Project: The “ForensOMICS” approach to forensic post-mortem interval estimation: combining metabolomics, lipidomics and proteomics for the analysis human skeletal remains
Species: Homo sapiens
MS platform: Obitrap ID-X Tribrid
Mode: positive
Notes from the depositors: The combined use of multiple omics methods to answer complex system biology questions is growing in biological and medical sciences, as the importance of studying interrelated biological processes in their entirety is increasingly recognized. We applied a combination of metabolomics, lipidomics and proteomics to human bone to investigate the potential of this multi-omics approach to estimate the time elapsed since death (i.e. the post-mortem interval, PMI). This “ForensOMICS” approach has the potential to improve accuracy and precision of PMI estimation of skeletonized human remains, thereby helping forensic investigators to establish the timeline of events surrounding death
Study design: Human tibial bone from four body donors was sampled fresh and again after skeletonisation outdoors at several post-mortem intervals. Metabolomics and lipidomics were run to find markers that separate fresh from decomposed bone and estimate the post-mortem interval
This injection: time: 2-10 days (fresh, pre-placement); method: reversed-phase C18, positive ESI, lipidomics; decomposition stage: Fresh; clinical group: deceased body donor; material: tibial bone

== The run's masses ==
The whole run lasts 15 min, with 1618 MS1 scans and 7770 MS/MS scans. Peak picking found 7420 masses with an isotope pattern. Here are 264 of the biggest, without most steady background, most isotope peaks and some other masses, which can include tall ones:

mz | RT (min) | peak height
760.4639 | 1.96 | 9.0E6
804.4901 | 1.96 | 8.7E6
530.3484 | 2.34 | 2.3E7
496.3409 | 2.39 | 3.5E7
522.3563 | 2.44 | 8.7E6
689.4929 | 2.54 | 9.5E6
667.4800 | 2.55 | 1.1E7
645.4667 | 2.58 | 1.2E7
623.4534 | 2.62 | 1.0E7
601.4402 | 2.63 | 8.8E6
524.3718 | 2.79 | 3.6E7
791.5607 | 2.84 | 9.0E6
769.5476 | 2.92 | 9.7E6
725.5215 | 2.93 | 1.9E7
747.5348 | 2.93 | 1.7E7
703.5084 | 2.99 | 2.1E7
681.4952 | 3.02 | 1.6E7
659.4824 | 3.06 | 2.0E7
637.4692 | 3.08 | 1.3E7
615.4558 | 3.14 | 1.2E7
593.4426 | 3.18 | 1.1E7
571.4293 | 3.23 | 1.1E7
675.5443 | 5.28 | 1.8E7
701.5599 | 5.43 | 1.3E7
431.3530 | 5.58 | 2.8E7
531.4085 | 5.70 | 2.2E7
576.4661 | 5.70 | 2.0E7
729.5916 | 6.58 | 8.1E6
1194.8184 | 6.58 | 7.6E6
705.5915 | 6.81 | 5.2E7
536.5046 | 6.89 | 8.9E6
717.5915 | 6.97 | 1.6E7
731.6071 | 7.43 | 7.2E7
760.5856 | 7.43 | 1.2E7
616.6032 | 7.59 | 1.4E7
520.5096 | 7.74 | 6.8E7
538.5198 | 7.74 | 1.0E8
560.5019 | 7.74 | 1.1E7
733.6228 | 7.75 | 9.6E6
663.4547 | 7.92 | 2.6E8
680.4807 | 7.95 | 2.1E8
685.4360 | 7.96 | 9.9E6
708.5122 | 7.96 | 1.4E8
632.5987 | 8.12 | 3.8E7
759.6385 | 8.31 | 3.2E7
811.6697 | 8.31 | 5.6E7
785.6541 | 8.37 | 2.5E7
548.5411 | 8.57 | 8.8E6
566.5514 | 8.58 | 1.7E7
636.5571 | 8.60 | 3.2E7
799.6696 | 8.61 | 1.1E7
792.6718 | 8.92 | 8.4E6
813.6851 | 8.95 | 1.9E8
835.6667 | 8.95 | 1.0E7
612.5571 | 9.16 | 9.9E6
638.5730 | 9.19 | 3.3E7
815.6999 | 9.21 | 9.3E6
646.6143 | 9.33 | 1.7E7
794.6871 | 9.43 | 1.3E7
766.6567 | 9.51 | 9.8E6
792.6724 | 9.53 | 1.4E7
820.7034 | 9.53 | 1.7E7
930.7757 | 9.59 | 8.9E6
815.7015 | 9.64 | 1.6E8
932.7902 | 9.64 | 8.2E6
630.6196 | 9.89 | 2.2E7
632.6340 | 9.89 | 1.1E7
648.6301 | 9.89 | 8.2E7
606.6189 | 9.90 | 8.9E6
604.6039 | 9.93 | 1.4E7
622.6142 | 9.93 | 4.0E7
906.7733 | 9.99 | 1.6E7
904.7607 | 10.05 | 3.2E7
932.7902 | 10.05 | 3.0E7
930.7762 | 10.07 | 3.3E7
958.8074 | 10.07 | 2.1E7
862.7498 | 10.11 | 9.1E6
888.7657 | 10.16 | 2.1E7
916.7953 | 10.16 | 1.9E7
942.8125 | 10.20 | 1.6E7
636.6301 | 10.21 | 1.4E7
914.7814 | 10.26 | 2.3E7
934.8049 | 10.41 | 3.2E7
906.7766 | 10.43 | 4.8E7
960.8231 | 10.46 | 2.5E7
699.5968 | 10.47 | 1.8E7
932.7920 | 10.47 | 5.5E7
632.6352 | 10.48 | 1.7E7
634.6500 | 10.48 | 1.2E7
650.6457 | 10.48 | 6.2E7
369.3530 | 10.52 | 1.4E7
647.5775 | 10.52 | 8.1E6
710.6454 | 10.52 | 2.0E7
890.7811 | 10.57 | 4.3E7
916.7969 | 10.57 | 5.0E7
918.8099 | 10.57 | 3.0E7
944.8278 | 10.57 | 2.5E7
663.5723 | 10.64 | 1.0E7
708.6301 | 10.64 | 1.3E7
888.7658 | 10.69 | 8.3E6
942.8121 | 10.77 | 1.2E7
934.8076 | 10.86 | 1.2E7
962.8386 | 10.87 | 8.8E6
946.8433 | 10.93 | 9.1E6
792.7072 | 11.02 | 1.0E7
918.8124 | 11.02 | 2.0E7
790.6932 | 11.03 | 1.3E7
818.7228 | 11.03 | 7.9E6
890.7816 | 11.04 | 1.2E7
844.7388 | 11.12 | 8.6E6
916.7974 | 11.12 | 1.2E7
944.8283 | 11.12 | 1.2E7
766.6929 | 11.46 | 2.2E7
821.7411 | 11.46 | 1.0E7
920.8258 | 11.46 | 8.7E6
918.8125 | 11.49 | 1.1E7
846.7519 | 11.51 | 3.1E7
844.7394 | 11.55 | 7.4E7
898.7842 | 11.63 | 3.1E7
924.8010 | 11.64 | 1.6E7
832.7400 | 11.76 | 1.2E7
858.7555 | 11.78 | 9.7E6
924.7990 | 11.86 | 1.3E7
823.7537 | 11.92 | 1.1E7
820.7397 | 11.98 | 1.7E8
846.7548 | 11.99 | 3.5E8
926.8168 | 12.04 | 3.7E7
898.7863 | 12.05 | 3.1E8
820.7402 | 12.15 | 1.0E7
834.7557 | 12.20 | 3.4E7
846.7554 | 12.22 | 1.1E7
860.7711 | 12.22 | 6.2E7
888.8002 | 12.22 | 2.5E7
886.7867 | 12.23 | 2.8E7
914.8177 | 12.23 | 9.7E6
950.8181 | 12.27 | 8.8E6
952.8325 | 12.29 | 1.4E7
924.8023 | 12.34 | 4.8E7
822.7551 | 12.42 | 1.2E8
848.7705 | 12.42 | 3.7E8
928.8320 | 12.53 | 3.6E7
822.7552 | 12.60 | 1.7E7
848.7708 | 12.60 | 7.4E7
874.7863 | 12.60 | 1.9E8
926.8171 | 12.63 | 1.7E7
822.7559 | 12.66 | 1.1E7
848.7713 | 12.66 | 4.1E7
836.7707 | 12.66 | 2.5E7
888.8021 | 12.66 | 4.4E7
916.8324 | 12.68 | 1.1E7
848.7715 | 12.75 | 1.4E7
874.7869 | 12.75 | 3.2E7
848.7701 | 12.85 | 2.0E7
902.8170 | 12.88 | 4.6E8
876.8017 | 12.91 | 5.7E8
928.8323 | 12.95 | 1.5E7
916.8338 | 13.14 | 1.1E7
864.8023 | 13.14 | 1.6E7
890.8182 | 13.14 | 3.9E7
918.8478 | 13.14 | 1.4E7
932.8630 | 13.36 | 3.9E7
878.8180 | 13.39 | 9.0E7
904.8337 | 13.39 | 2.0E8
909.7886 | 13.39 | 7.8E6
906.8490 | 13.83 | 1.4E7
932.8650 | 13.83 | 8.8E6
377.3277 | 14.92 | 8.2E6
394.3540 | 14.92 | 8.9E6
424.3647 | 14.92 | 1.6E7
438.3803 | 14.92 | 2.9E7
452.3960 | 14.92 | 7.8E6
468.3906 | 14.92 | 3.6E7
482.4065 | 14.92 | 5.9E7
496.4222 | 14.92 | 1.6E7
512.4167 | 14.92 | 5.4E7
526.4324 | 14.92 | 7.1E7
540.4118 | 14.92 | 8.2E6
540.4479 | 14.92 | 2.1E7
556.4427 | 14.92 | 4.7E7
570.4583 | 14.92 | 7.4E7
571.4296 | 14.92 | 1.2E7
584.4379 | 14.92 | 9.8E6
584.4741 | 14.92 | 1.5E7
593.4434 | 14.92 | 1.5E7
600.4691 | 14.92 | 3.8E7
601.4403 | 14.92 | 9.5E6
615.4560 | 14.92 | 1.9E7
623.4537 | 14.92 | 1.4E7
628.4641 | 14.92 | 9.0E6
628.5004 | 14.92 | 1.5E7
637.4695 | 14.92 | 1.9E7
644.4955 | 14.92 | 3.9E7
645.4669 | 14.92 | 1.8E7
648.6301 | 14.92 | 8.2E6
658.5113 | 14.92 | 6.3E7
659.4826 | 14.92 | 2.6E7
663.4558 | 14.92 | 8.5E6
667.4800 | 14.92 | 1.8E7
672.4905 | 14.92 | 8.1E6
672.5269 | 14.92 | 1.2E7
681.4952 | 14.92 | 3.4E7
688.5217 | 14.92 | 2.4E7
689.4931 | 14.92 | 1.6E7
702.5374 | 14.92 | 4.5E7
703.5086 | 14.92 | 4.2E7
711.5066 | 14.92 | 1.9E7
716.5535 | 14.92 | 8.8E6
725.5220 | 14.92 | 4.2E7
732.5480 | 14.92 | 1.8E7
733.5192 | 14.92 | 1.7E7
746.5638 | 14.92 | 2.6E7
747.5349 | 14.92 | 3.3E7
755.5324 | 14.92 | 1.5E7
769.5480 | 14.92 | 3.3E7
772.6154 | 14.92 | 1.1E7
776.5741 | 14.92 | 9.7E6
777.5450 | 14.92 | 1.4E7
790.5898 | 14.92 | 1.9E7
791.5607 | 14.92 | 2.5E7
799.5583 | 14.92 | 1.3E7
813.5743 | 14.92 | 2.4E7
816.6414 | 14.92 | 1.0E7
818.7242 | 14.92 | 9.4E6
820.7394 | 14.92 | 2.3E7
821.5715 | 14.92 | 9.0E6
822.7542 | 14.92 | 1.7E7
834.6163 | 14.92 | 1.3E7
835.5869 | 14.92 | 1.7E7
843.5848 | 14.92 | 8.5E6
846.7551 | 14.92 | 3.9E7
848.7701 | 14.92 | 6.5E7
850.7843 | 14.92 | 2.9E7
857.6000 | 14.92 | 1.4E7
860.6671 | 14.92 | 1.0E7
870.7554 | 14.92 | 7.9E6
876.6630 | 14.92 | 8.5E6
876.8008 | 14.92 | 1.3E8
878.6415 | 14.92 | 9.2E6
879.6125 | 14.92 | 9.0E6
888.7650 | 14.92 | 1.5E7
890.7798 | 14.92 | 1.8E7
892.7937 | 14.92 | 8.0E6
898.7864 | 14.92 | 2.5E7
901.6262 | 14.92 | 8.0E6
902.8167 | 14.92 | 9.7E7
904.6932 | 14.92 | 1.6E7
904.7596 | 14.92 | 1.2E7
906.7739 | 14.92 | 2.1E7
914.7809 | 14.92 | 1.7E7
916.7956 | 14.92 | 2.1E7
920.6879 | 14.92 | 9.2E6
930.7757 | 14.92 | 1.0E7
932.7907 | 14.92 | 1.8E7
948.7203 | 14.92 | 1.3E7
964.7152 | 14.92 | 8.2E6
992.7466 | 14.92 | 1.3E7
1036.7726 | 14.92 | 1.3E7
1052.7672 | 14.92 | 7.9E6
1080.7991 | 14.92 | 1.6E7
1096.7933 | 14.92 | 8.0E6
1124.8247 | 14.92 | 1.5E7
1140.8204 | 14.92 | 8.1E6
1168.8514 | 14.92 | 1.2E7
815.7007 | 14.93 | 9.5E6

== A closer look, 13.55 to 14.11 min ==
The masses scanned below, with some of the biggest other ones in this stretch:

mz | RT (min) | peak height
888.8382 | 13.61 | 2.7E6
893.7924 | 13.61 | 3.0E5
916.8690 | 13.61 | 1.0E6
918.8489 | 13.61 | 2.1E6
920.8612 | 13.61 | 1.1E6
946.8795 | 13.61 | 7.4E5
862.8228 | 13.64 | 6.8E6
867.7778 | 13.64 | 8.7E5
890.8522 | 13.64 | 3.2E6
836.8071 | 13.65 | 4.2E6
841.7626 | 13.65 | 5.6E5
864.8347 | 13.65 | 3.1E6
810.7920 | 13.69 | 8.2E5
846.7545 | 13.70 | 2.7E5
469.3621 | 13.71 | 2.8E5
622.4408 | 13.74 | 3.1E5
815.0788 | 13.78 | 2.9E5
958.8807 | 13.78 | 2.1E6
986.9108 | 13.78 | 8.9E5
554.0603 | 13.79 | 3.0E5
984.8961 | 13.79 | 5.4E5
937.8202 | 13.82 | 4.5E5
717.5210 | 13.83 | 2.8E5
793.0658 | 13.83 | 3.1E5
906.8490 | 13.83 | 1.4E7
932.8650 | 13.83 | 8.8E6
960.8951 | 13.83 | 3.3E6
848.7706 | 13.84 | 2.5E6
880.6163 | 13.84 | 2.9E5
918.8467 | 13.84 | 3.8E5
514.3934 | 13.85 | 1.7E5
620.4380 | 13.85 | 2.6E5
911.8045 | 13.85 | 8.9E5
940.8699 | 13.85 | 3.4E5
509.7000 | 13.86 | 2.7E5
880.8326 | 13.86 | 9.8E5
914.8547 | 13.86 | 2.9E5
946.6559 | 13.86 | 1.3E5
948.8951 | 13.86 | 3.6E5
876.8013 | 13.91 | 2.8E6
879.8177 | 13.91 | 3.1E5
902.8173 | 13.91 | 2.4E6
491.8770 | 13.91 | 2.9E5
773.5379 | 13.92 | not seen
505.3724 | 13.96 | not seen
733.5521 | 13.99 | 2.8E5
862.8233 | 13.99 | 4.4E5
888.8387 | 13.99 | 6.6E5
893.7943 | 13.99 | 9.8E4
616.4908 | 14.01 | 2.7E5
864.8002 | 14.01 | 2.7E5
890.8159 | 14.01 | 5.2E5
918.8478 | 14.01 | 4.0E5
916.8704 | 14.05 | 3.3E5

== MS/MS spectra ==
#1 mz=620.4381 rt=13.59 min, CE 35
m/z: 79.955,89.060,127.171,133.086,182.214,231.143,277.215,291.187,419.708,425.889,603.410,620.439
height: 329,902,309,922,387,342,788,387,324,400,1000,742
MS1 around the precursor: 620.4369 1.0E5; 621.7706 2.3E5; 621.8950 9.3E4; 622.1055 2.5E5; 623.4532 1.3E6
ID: Ion formula probably C32H62NO10+. (p = 0.67).
Structure candidates for C32H58O10 [M+NH4]+, most likely first: CCCCCCCCc1ccc(OCCOCCOCCOCCOCCOCCOCCOCCOCCO)cc1 0.38; other 0.62
Assigned peaks: 620.439 = C32H62NO10+ (precursor); 603.410 = C32H59O10+; 277.215 = C18H29O2+; 89.060 = C4H9O2+

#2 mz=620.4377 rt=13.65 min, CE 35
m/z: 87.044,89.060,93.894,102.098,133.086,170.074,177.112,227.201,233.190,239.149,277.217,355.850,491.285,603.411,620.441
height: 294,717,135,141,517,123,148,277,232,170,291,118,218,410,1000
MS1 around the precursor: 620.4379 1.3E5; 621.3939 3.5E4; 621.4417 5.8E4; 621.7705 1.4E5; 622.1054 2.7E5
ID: Losses from the precursor: NH3 to 603.411. Fragments with one fitting formula: 89.060 C4H9O2+, 87.044 C4H7O2+. Possible markers: 89.060 (polyethylene glycol unit). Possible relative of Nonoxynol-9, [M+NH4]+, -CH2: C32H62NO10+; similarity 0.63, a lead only.

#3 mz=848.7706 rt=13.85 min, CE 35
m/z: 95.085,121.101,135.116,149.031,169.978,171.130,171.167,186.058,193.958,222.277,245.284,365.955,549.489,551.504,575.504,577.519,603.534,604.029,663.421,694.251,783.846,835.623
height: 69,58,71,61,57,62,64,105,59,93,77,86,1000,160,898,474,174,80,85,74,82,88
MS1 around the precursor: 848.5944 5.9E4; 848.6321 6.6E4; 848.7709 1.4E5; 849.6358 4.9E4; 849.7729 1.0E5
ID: triacylglycerol; TG 50:2; C53H98O6; [M+NH4]+. Only the total of carbons and double bonds is known.
Assigned peaks: 603.534 = C39H71O4+; 577.519 = C37H69O4+; 575.504 = C37H67O4+; 551.504 = C35H67O4+; 549.489 = C35H65O4+; 135.116 = C10H15+; 121.101 = C9H13+; 95.085 = C7H11+

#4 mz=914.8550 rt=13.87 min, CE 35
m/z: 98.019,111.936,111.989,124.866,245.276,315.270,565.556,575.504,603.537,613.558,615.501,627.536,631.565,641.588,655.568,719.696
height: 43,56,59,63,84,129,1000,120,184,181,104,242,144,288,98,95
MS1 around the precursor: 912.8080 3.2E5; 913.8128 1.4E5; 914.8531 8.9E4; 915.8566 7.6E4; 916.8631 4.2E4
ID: Ion formula probably C59H112NO5+.
Assigned peaks: 641.588 = C43H77O3+; 631.565 = C41H75O4+; 613.558 = C41H73O3+; 603.537 = C39H71O4+; 575.504 = C37H67O4+; 565.556 = C37H73O3+

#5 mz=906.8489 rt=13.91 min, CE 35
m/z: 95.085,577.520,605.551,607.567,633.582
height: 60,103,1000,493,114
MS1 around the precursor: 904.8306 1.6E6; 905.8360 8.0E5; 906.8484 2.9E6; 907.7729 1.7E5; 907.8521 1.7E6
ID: [M+NH4]+ of TG 54:1, C57H108O6 (rule-based lipid annotation).
Assigned peaks: 633.582 = C41H77O4+; 607.567 = C39H75O4+; 605.551 = C39H73O4+; 577.520 = C37H69O4+; 95.085 = C7H11+

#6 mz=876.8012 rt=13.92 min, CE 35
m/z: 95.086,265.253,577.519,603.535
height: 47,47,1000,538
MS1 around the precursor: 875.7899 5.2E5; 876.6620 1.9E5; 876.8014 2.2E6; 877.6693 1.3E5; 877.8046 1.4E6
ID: triacylglycerol; TG 52:2; C55H102O6; [M+NH4]+.
Assigned peaks: 603.535 = C39H71O4+; 577.519 = C37H69O4+; 265.253 = C18H33O+; 95.086 = C7H11+

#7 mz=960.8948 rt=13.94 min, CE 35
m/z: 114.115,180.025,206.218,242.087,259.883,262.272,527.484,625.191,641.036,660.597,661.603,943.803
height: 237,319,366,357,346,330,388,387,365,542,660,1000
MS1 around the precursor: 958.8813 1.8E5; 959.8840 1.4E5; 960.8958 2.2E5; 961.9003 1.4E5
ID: Ion formula probably C61H118NO6+. Much of the strong signal is not assigned to this ion.

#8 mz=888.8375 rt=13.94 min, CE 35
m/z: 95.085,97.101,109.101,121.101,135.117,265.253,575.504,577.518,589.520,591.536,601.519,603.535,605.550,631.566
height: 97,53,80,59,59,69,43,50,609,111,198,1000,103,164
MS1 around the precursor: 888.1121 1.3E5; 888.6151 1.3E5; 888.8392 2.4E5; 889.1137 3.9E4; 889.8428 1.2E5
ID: Ion formula probably C57H110NO5+.
Assigned peaks: 631.566 = C41H75O4+; 605.550 = C39H73O4+; 603.535 = C39H71O4+; 591.536 = C38H71O4+; 589.520 = C38H69O4+; 577.518 = C37H69O4+; 575.504 = C37H67O4+; 265.253 = C18H33O+; 135.117 = C10H15+; 121.101 = C9H13+; 109.101 = C8H13+; 97.101 = C7H13+; 95.085 = C7H11+

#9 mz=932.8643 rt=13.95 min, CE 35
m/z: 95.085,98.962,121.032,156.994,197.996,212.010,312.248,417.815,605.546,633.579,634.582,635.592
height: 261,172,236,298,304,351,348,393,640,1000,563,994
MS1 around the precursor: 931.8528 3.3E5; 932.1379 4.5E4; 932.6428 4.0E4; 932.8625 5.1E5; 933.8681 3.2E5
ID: Ion formula probably C59H114NO6+.

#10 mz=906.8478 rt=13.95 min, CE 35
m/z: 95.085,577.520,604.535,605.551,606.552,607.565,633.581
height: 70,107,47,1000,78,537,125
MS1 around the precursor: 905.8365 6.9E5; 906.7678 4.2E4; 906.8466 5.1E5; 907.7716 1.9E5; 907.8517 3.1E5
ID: triacylglycerol; TG 54:1; C57H108O6; [M+NH4]+. Sum composition; the individual chains are not resolved.
Assigned peaks: 633.581 = C41H77O4+; 607.565 = C39H75O4+; 605.551 = C39H73O4+; 577.520 = C37H69O4+; 95.085 = C7H11+

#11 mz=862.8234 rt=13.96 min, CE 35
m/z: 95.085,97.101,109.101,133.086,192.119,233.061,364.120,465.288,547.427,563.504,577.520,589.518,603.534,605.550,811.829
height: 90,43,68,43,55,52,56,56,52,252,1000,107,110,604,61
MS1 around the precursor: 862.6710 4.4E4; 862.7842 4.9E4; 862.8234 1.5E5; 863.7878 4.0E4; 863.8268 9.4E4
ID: Ion formula probably C55H108NO5+.
Assigned peaks: 605.550 = C39H73O4+; 577.520 = C37H69O4+; 563.504 = C36H67O4+; 109.101 = C8H13+; 97.101 = C7H13+; 95.085 = C7H11+

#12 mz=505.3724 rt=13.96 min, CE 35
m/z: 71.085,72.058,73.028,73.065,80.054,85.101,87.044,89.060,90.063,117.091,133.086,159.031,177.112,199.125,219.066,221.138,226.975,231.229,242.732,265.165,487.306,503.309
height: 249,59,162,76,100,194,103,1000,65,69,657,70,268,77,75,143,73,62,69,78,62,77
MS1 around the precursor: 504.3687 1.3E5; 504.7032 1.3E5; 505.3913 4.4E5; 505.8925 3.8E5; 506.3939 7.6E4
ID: Fragments with one fitting formula: 117.091 C6H13O2+, 89.060 C4H9O2+, 87.044 C4H7O2+, 85.101 C6H13+, 73.065 C4H9O+, 73.028 C3H5O2+, 71.085 C5H11+. Possible markers: 89.060 (polyethylene glycol unit). Candidate ion formulas, none certain: C27H53O8+ 0.09.

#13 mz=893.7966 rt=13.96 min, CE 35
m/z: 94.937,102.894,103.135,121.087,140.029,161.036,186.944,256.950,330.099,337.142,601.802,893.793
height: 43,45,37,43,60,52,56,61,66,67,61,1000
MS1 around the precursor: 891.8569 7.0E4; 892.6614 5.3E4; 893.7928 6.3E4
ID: Ion formula probably C57H106NaO5+. This ion alone may not settle the call.

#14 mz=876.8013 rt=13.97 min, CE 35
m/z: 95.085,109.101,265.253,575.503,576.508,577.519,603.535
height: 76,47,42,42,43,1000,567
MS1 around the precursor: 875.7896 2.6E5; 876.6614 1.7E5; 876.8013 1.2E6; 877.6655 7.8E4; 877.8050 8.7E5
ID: Level 3: TG 52:2 | C55H102O6 | [M+NH4]+.
Assigned peaks: 603.535 = C39H71O4+; 577.519 = C37H69O4+; 575.503 = C37H67O4+; 265.253 = C18H33O+; 109.101 = C8H13+; 95.085 = C7H11+

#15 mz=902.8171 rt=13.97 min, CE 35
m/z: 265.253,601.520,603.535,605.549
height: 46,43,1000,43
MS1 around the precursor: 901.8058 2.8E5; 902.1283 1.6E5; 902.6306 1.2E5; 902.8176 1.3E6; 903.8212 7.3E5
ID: Level 3: TG 54:3 | C57H104O6 | [M+NH4]+.
Assigned peaks: 605.549 = C39H73O4+; 603.535 = C39H71O4+; 601.520 = C39H69O4+; 265.253 = C18H33O+

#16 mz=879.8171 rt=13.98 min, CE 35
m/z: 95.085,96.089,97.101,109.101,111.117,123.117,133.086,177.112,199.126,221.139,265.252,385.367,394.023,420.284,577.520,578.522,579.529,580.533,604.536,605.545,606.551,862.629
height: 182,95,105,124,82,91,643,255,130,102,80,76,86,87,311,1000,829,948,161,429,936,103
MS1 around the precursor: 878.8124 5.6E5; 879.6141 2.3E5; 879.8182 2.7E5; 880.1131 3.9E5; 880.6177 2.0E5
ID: Ion formula probably C55H108NO6+. The selected precursor is its M+1 isotope peak. The spectrum may be mixed.

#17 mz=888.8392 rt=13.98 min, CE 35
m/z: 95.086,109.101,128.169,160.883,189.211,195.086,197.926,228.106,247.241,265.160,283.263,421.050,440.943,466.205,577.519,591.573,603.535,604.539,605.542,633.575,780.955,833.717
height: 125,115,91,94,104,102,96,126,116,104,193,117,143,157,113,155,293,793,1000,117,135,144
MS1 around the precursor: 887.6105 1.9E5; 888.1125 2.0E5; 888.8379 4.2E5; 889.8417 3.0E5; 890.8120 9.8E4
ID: Ion formula probably C57H110NO5+.

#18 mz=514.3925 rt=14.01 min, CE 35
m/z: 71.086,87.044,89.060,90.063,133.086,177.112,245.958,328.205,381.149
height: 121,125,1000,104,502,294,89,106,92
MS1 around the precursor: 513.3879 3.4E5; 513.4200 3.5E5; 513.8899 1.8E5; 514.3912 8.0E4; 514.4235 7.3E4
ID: Fragments with one fitting formula: 89.060 C4H9O2+, 87.044 C4H7O2+, 71.086 C5H11+. Possible markers: 89.060 (polyethylene glycol unit). The spectrum may be mixed.

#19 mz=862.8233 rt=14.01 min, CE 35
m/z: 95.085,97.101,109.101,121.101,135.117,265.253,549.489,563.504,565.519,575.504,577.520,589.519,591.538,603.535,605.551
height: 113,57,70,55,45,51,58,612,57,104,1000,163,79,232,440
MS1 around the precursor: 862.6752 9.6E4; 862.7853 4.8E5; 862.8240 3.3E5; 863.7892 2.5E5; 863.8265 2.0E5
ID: Ion formula probably C55H108NO5+.
Assigned peaks: 605.551 = C39H73O4+; 577.520 = C37H69O4+; 565.519 = C36H69O4+; 563.504 = C36H67O4+; 549.489 = C35H65O4+; 265.253 = C18H33O+; 135.117 = C10H15+; 121.101 = C9H13+; 109.101 = C8H13+; 97.101 = C7H13+; 95.085 = C7H11+

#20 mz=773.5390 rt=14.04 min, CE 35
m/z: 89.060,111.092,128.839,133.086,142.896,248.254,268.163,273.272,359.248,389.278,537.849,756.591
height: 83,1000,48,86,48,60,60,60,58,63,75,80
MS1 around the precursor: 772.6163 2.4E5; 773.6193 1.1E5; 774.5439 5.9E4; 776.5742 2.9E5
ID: Fragments with one fitting formula: 111.092 C6H11N2+, 89.060 C4H9O2+.

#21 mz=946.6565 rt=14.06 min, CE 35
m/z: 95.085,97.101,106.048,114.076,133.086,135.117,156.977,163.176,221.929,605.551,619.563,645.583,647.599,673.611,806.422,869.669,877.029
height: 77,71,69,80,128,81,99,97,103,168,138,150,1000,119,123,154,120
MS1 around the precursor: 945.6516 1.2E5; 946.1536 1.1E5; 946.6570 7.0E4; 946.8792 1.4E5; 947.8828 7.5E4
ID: Fragments with one fitting formula: 135.117 C10H15+, 97.101 C7H13+, 95.085 C7H11+. The spectrum may be mixed.

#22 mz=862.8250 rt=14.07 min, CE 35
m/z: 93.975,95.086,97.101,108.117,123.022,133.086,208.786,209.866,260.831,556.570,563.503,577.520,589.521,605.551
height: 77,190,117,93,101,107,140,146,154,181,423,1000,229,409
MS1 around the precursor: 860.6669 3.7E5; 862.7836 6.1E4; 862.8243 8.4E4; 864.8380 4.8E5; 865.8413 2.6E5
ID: Ion formula probably C55H108NO5+.
Assigned peaks: 605.551 = C39H73O4+; 577.520 = C37H69O4+; 563.503 = C36H67O4+; 97.101 = C7H13+; 95.086 = C7H11+

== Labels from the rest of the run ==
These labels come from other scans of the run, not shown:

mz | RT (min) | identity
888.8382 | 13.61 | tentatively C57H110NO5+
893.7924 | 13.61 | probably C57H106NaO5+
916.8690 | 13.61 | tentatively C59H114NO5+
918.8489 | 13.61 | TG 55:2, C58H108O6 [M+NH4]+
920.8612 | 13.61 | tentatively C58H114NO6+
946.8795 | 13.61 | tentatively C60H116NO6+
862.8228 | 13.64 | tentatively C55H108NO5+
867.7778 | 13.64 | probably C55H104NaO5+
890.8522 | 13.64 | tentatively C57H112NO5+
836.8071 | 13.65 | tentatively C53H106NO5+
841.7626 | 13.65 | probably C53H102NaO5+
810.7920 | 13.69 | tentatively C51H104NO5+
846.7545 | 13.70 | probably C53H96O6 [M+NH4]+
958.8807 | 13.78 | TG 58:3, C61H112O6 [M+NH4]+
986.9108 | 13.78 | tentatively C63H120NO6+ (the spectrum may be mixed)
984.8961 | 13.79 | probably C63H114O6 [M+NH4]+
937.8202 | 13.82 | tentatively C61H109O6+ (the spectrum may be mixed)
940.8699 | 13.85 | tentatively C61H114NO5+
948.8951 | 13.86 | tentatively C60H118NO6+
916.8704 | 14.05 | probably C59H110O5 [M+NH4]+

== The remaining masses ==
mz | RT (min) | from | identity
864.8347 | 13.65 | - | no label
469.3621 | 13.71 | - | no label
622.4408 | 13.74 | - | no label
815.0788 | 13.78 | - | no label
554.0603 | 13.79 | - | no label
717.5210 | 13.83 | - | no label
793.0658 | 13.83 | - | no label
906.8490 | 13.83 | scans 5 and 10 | TG 54:1, C57H108O6 [M+NH4]+
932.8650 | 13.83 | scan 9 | tentatively C59H114NO6+
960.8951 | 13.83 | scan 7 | tentatively C61H118NO6+ (the spectrum may be mixed)
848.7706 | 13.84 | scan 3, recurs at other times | TG 50:2, C53H98O6 [M+NH4]+ (perhaps background, or a peak's tail)
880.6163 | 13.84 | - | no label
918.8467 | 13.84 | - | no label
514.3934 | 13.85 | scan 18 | no label
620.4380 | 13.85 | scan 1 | tentatively C32H62NO10+
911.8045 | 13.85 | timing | probably [M+Na]+ of the molecule that gives 906.8490 (TG 54:1)
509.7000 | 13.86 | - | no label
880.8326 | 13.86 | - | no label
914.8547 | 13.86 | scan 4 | tentatively C59H112NO5+
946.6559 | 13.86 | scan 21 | no label
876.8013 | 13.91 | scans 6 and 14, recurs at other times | TG 52:2, C55H102O6 [M+NH4]+ (perhaps background, or a peak's tail)
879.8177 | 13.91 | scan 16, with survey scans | probably an isotope peak of 876.8013
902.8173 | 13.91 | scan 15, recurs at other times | TG 54:3, C57H104O6 [M+NH4]+ (perhaps background, or a peak's tail)
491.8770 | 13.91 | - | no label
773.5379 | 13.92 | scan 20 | no label
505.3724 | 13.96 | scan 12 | no label
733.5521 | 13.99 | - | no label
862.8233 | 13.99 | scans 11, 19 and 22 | tentatively C55H108NO5+
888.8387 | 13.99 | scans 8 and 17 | tentatively C57H110NO5+
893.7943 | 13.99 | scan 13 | tentatively C57H106NaO5+
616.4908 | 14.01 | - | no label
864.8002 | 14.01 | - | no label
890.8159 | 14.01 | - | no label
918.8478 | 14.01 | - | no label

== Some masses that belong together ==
- At 13.83 min, 2 masses probably come from one molecule, TG 54:1 (C57H108O6): 906.8490 [M+NH4]+ and 911.8045 [M+Na]+.